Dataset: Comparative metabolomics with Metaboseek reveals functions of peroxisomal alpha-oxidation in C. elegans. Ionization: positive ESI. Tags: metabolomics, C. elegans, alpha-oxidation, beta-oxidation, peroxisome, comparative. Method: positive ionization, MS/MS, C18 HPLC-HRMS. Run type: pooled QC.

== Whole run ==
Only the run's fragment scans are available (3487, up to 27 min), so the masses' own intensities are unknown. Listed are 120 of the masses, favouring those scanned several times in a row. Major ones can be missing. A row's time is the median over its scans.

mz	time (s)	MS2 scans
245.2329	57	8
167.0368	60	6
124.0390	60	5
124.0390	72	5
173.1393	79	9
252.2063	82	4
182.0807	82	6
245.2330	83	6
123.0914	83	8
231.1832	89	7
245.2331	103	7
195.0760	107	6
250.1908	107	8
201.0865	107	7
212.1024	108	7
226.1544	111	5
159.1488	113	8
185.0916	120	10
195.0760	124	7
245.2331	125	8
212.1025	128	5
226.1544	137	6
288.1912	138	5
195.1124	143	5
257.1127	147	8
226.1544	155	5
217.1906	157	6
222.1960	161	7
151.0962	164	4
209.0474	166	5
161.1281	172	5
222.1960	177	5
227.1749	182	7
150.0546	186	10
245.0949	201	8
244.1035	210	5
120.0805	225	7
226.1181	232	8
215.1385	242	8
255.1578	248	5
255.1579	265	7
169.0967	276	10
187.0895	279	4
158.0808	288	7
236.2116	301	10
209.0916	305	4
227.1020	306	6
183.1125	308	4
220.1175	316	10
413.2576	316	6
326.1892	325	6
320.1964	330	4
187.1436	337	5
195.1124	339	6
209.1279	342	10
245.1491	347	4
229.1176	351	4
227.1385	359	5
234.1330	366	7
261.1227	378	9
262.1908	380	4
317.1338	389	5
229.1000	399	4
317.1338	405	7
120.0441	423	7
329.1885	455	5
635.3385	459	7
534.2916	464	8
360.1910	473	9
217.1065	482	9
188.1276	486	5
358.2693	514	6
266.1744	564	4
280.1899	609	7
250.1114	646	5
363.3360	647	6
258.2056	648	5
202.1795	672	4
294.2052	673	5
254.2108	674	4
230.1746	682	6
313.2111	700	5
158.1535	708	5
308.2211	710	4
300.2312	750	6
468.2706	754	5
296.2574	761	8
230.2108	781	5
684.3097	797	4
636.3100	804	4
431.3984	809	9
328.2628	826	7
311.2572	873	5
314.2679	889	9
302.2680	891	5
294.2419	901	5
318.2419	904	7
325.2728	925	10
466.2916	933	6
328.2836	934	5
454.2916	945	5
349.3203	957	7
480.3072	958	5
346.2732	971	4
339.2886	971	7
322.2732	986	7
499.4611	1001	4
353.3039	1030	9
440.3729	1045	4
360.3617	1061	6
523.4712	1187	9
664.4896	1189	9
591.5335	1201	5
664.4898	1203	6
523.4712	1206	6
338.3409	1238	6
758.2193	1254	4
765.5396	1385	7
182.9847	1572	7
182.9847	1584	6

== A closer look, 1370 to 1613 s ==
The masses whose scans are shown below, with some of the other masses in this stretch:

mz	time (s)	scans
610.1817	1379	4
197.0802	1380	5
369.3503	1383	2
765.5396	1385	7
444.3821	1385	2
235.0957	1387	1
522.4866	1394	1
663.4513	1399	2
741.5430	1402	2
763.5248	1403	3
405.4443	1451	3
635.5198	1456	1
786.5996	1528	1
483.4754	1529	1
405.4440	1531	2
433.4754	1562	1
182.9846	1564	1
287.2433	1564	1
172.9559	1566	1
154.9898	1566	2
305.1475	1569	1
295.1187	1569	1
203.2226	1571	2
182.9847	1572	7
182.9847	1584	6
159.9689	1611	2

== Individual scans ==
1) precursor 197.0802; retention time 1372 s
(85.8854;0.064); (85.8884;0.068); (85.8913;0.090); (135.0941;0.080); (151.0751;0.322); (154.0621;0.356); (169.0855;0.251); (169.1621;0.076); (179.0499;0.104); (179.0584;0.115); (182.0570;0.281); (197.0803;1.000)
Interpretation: Ion formula probably C10H13O4+. The call may need more than this one scan.
Structure candidates for C10H12O4 [M+H]+, most likely first:
- 4,5-dimethoxy-3,6-dimethylcyclohexa-3,5-diene-1,2-dione, COC1=C(C)C(=O)C(=O)C(C)=C1OC, p=0.06
- Aurantiogliocladin, COC1=C(OC)C(=O)C(C)=C(C)C1=O, p=0.04
- something else, p=0.90
Fragment ions:
- 151.0751 C9H11O2+ loss of CH2O2
- 154.0621 C8H10O3+•
- 169.0855 C9H13O3+ loss of CO
- 182.0570 C9H10O4+•
- 197.0803 C10H13O4+ precursor

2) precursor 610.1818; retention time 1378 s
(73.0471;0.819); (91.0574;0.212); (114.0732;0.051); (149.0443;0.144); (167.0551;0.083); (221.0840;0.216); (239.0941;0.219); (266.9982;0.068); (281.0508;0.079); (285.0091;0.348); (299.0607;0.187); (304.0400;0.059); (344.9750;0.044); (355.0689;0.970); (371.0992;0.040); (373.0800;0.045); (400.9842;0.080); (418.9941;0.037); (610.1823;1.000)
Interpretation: Likely siloxane background ion.

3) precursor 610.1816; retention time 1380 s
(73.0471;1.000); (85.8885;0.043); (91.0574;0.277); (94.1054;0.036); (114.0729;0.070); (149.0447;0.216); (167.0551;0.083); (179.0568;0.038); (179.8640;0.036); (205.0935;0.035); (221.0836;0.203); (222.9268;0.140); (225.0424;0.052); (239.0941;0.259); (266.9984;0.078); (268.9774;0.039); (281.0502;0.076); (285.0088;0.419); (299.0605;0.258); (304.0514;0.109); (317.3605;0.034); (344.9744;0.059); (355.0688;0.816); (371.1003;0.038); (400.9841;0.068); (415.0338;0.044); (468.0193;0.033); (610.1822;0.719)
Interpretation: Likely siloxane background ion.

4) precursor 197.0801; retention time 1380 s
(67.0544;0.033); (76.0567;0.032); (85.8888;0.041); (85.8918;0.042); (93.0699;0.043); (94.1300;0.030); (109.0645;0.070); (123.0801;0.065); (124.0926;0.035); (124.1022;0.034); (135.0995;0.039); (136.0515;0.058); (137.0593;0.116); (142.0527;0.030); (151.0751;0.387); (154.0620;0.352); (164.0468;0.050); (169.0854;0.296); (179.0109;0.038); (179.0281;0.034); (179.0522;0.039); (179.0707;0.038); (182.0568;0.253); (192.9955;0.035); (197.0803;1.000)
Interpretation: C10H13O4+; most likely C10H12O4 as [M+H]+. No structure assigned.
Structure candidates for C10H12O4 [M+H]+, most likely first:
- 2,6-dimethoxy-3,5-dimethylcyclohexa-2,5-diene-1,4-dione, COC1=C(C)C(=O)C(C)=C(OC)C1=O, p=0.07
- Aurantiogliocladin, COC1=C(OC)C(=O)C(C)=C(C)C1=O, p=0.05
- 4,5-dimethoxy-3,6-dimethylcyclohexa-3,5-diene-1,2-dione, COC1=C(C)C(=O)C(=O)C(C)=C1OC, p=0.04
- something else, p=0.84
Fragment ions:
- 67.0544 C5H7+ loss of C5H6O4
- 93.0699 C7H9+ loss of C3H4O4
- 109.0645 C7H9O+ loss of C3H4O3
- 123.0801 C8H11O+ loss of C2H2O3
- 136.0515 C8H8O2+•
- 137.0593 C8H9O2+ loss of C2H4O2
- 151.0751 C9H11O2+ loss of CH2O2
- 154.0620 C8H10O3+•
- 164.0468 C9H8O3+•
- 169.0854 C9H13O3+ loss of CO
- 179.0707 C10H11O3+ loss of H2O
- 182.0568 C9H10O4+•
- 197.0803 C10H13O4+ precursor

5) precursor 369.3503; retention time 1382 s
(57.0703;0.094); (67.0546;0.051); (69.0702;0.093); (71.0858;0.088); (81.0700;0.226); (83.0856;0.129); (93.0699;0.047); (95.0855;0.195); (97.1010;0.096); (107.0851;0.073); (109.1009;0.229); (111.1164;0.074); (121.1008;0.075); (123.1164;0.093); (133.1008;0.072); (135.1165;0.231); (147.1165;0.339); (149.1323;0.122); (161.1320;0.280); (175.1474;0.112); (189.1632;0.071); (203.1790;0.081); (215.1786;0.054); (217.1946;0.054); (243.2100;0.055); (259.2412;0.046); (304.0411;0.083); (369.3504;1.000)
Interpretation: Ion formula C27H45+; adduct and structure open. Class: Steroids and steroid derivatives.
Fragment ions:
- 57.0703 C4H9+
- 67.0546 C5H7+
- 69.0702 C5H9+
- 71.0858 C5H11+
- 81.0700 C6H9+
- 83.0856 C6H11+
- 93.0699 C7H9+
- 95.0855 C7H11+
- 97.1010 C7H13+
- 107.0851 C8H11+
- 109.1009 C8H13+
- 111.1164 C8H15+
- 121.1008 C9H13+
- 123.1164 C9H15+
- 133.1008 C10H13+
- 135.1165 C10H15+
- 147.1165 C11H15+
- 149.1323 C11H17+
- 161.1320 C12H17+
- 175.1474 C13H19+ loss of C14H26
- 189.1632 C14H21+ loss of C13H24
- 203.1790 C15H23+ loss of C12H22
- 215.1786 C16H23+ loss of C11H22
- 217.1946 C16H25+ loss of C11H20
- 243.2100 C18H27+ loss of C9H18
- 259.2412 C19H31+ loss of C8H14
- 369.3504 C27H45+ precursor

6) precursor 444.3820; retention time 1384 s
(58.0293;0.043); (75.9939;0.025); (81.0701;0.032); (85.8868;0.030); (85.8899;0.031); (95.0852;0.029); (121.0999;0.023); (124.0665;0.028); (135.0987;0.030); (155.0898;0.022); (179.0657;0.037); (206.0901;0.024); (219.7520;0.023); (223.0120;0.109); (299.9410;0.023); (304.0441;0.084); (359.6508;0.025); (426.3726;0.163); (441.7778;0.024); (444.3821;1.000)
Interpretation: Ion formula probably C29H50NO2+. A better scan would help confirm this.

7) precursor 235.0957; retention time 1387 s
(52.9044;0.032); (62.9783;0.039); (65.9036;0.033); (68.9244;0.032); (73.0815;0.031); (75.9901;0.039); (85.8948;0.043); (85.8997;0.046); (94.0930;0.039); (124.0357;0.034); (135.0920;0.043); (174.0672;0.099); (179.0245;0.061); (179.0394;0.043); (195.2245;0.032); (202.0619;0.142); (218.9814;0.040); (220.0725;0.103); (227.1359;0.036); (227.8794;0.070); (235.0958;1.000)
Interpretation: Ion formula probably C13H15O4+.

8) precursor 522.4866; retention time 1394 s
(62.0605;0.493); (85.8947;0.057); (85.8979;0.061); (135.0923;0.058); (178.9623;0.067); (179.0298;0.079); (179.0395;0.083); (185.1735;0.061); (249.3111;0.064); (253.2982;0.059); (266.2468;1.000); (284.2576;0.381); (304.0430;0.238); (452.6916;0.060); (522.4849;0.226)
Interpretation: Ion formula probably C33H64NO3+.
Fragment ions:
- 62.0605 C2H8NO+
- 266.2468 C17H32NO+
- 284.2576 C17H34NO2+
- 522.4849 C33H64NO3+ precursor

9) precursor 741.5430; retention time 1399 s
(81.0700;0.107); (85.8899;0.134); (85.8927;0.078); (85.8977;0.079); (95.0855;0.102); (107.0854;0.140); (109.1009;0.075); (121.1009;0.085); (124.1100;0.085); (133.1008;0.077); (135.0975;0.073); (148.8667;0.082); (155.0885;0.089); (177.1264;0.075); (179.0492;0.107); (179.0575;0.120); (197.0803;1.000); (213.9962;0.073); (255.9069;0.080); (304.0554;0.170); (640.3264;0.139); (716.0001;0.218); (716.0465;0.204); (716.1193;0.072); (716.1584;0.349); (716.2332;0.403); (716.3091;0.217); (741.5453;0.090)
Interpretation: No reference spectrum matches. Formula: undetermined. Low-mass fragments fit 133.1008 C10H13+, 121.1009 C9H13+, 109.1009 C8H13+, 107.0854 C8H11+, 95.0855 C7H11+, 81.0700 C6H9+.

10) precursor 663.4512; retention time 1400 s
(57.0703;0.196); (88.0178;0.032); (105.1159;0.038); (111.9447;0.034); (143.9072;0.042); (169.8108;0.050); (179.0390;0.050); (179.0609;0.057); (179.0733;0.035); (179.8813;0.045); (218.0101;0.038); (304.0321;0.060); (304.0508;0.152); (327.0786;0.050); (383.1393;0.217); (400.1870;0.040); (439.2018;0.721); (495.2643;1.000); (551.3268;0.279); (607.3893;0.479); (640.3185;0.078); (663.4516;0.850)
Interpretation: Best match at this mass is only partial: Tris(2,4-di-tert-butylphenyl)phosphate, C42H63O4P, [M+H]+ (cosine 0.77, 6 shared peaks). Formula: undetermined. Mass differences fit C4H8 to 607.3893.

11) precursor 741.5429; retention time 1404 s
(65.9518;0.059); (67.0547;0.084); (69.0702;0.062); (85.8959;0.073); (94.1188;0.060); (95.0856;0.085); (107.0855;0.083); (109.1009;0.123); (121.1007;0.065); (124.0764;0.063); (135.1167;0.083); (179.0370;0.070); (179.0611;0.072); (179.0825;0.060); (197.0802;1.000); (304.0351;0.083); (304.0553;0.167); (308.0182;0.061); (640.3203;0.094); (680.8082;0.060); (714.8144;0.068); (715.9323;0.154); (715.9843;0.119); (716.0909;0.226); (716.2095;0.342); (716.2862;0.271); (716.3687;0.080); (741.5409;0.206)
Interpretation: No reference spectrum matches. Formula: undetermined. Low-mass fragments fit 135.1167 C10H15+, 121.1007 C9H13+, 109.1009 C8H13+, 107.0855 C8H11+, 95.0856 C7H11+, 69.0702 C5H9+.

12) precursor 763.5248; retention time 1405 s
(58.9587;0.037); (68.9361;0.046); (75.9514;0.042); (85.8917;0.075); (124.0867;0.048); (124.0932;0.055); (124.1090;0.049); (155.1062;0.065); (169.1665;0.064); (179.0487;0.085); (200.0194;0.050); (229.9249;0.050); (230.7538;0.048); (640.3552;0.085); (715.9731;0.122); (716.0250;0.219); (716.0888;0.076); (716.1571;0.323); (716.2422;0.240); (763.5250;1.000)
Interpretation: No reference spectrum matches. Formula: undetermined. Low-mass fragments fit 155.1062 C9H15O2+, 124.0867 C6H10N3+.

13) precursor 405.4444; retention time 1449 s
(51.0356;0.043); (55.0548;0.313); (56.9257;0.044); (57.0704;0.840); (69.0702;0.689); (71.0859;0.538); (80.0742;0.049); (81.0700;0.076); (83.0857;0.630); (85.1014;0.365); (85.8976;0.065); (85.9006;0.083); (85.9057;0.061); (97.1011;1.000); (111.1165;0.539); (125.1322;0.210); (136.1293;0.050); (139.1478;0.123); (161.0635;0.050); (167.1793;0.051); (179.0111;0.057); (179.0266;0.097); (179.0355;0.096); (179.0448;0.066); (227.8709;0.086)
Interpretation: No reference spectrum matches. Formula: undetermined. Low-mass fragments fit 167.1793 C12H23+, 139.1478 C10H19+, 125.1322 C9H17+, 111.1165 C8H15+, 97.1011 C7H13+, 85.1014 C6H13+, 83.0857 C6H11+, 81.0700 C6H9+, 71.0859 C5H11+, 69.0702 C5H9+.

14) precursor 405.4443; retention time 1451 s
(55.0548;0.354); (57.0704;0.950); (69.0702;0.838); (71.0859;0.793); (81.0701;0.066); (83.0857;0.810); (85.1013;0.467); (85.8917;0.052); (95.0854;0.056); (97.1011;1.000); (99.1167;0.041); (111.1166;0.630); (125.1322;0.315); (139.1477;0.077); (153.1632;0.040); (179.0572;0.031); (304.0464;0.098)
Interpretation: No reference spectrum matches. Formula: undetermined. Low-mass fragments fit 139.1477 C10H19+, 125.1322 C9H17+, 111.1166 C8H15+, 97.1011 C7H13+, 95.0854 C7H11+, 85.1013 C6H13+, 83.0857 C6H11+, 81.0701 C6H9+, 71.0859 C5H11+.

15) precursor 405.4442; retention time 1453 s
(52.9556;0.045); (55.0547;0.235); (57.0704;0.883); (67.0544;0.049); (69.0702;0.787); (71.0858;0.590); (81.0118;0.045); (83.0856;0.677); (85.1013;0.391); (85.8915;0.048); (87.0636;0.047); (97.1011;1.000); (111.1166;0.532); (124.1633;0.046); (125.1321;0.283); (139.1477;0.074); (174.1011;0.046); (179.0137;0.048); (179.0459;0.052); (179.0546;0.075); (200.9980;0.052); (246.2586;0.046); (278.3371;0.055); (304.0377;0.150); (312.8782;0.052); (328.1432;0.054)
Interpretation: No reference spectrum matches. Formula: undetermined. Low-mass fragments fit 139.1477 C10H19+, 125.1321 C9H17+, 111.1166 C8H15+, 97.1011 C7H13+, 85.1013 C6H13+, 83.0856 C6H11+, 71.0858 C5H11+, 69.0702 C5H9+.

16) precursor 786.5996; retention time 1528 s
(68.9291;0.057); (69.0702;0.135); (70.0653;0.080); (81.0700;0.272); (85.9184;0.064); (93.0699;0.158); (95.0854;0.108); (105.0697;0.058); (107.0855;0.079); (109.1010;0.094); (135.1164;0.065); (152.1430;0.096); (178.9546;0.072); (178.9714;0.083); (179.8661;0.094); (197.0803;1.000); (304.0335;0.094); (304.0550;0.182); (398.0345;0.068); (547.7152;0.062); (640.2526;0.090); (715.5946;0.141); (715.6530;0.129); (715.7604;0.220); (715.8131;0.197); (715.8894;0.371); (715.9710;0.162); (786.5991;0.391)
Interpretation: Probably PA 41:3, C44H81O8P, as [M+NH4]+.
Fragment ions:
- 69.0702 C5H9+
- 81.0700 C6H9+
- 93.0699 C7H9+
- 95.0854 C7H11+
- 105.0697 C8H9+
- 107.0855 C8H11+
- 109.1010 C8H13+
- 135.1164 C10H15+
- 152.1430 C10H18N+
- 197.0803 C10H13O4+
- 786.5991 C44H85NO8P+ precursor

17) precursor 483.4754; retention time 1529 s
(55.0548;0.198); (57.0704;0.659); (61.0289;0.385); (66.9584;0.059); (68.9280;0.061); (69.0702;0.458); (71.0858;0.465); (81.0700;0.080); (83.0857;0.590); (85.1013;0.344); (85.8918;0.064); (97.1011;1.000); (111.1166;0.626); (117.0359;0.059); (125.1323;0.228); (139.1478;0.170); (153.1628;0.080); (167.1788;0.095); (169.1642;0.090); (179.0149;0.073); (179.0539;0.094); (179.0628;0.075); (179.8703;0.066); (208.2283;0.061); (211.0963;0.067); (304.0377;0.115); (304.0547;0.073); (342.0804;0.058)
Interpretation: C31H63O3+; most likely C31H62O3 as [M+H]+. No structure assigned.
Structure candidates for C31H62O3 [M+H]+, most likely first:
- CC(=O)OCCCCCCCCCCCCCCCCCCCCCCCCCCCCCO (in silico), p=0.14
- 3-hydroxy-2,4-dimethylheptacosyl acetate, CCCCCCCCCCCCCCCCCCCCCCCC(C)C(O)C(C)COC(C)=O, p=0.04
- something else, p=0.82
Fragment ions:
- 55.0548 C4H7+
- 57.0704 C4H9+
- 61.0289 C2H5O2+
- 69.0702 C5H9+
- 71.0858 C5H11+
- 81.0700 C6H9+
- 83.0857 C6H11+
- 85.1013 C6H13+
- 97.1011 C7H13+
- 111.1166 C8H15+
- 125.1323 C9H17+
- 139.1478 C10H19+
- 153.1628 C11H21+
- 167.1788 C12H23+

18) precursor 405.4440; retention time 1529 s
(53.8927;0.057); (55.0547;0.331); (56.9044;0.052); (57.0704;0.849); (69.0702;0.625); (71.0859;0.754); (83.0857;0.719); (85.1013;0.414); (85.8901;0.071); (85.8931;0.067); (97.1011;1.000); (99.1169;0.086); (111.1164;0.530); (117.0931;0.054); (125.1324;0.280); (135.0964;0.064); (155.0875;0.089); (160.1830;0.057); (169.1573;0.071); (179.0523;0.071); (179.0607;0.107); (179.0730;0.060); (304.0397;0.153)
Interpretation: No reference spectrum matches. Formula: undetermined. Low-mass fragments fit 125.1324 C9H17+, 111.1164 C8H15+, 99.1169 C7H15+, 97.1011 C7H13+, 85.1013 C6H13+, 83.0857 C6H11+, 71.0859 C5H11+, 69.0702 C5H9+.

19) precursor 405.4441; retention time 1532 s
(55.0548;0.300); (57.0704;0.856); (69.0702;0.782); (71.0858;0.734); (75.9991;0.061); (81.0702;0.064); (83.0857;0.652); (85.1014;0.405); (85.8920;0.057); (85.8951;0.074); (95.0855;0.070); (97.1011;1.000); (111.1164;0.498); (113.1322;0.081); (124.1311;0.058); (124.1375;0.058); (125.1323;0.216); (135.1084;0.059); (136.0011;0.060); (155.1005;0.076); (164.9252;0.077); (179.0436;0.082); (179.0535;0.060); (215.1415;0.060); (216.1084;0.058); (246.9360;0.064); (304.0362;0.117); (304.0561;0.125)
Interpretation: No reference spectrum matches. Formula: undetermined. Low-mass fragments fit 125.1323 C9H17+, 113.1322 C8H17+, 111.1164 C8H15+, 97.1011 C7H13+, 95.0855 C7H11+, 85.1014 C6H13+, 83.0857 C6H11+, 81.0702 C6H9+, 71.0858 C5H11+, 69.0702 C5H9+.

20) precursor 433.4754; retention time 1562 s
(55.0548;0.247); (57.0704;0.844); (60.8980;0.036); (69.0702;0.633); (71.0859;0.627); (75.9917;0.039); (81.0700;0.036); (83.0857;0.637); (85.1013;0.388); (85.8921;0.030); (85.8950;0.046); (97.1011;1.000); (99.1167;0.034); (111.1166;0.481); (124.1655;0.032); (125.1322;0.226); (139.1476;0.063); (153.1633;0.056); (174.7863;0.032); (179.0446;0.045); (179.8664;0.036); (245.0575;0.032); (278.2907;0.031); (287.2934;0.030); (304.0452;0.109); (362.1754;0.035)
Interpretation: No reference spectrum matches. Formula: undetermined. Low-mass fragments fit 153.1633 C11H21+, 139.1476 C10H19+, 125.1322 C9H17+, 111.1166 C8H15+, 97.1011 C7H13+, 85.1013 C6H13+, 83.0857 C6H11+, 71.0859 C5H11+, 69.0702 C5H9+.

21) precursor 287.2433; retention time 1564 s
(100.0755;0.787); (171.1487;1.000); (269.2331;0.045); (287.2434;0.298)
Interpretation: [M+H]+ of C14H30N4O2, probably N1,N12-Diacetylspermine, CC(=O)NCCCNCCCCNCCCNC(C)=O. Class: Carboximidic acids and derivatives.
Structure candidates for C14H30N4O2 [M+H]+, most likely first:
- N1,N12-Diacetylspermine, CC(=O)NCCCNCCCCNCCCNC(C)=O, p=0.73
- something else, p=0.27
Fragment ions:
- 100.0755 C5H10NO+ loss of C9H21N3O
- 171.1487 C9H19N2O+ loss of C5H12N2O
- 269.2331 C14H29N4O+ loss of H2O
- 287.2434 C14H31N4O2+ precursor

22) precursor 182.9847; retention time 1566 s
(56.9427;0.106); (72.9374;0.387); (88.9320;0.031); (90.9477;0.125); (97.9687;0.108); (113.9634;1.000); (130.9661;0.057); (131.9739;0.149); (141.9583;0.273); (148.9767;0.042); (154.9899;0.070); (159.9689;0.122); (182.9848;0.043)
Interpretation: Likely inorganic or metal-containing ion.

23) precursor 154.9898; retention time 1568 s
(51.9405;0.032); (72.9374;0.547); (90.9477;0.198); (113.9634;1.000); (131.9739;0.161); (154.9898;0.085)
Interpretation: Likely inorganic or metal-containing ion.

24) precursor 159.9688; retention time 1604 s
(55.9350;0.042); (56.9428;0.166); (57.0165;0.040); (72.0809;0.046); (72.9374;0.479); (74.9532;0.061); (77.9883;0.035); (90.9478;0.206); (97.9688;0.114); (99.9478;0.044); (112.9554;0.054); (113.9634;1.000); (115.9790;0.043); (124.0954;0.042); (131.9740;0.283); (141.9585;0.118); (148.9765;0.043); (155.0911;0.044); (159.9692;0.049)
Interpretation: Likely inorganic or metal-containing ion.

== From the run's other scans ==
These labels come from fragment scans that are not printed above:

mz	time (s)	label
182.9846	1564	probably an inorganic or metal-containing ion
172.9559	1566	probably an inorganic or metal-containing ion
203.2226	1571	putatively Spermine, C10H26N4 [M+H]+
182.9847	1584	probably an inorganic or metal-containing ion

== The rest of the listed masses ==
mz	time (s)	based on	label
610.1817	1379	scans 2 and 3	probably a siloxane background ion
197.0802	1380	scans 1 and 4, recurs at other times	probably C10H12O4 [M+H]+ (perhaps background, or a peak's tail)
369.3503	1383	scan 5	C27H45+
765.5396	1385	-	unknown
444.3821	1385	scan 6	tentatively C29H50NO2+
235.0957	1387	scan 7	tentatively C13H15O4+
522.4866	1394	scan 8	tentatively C33H64NO3+
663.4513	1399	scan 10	unknown
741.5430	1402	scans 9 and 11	unknown
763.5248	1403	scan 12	unknown
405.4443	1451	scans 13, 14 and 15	unknown
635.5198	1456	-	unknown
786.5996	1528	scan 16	likely PA 41:3, C44H81O8P [M+NH4]+
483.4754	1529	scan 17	probably C31H62O3 [M+H]+
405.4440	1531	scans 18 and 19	unknown
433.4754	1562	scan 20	unknown
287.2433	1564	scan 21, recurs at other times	likely N1,N12-Diacetylspermine, C14H30N4O2 [M+H]+ (perhaps background, or a peak's tail)
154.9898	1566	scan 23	probably an inorganic or metal-containing ion
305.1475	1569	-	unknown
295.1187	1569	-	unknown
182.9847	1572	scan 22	probably an inorganic or metal-containing ion
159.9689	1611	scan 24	probably an inorganic or metal-containing ion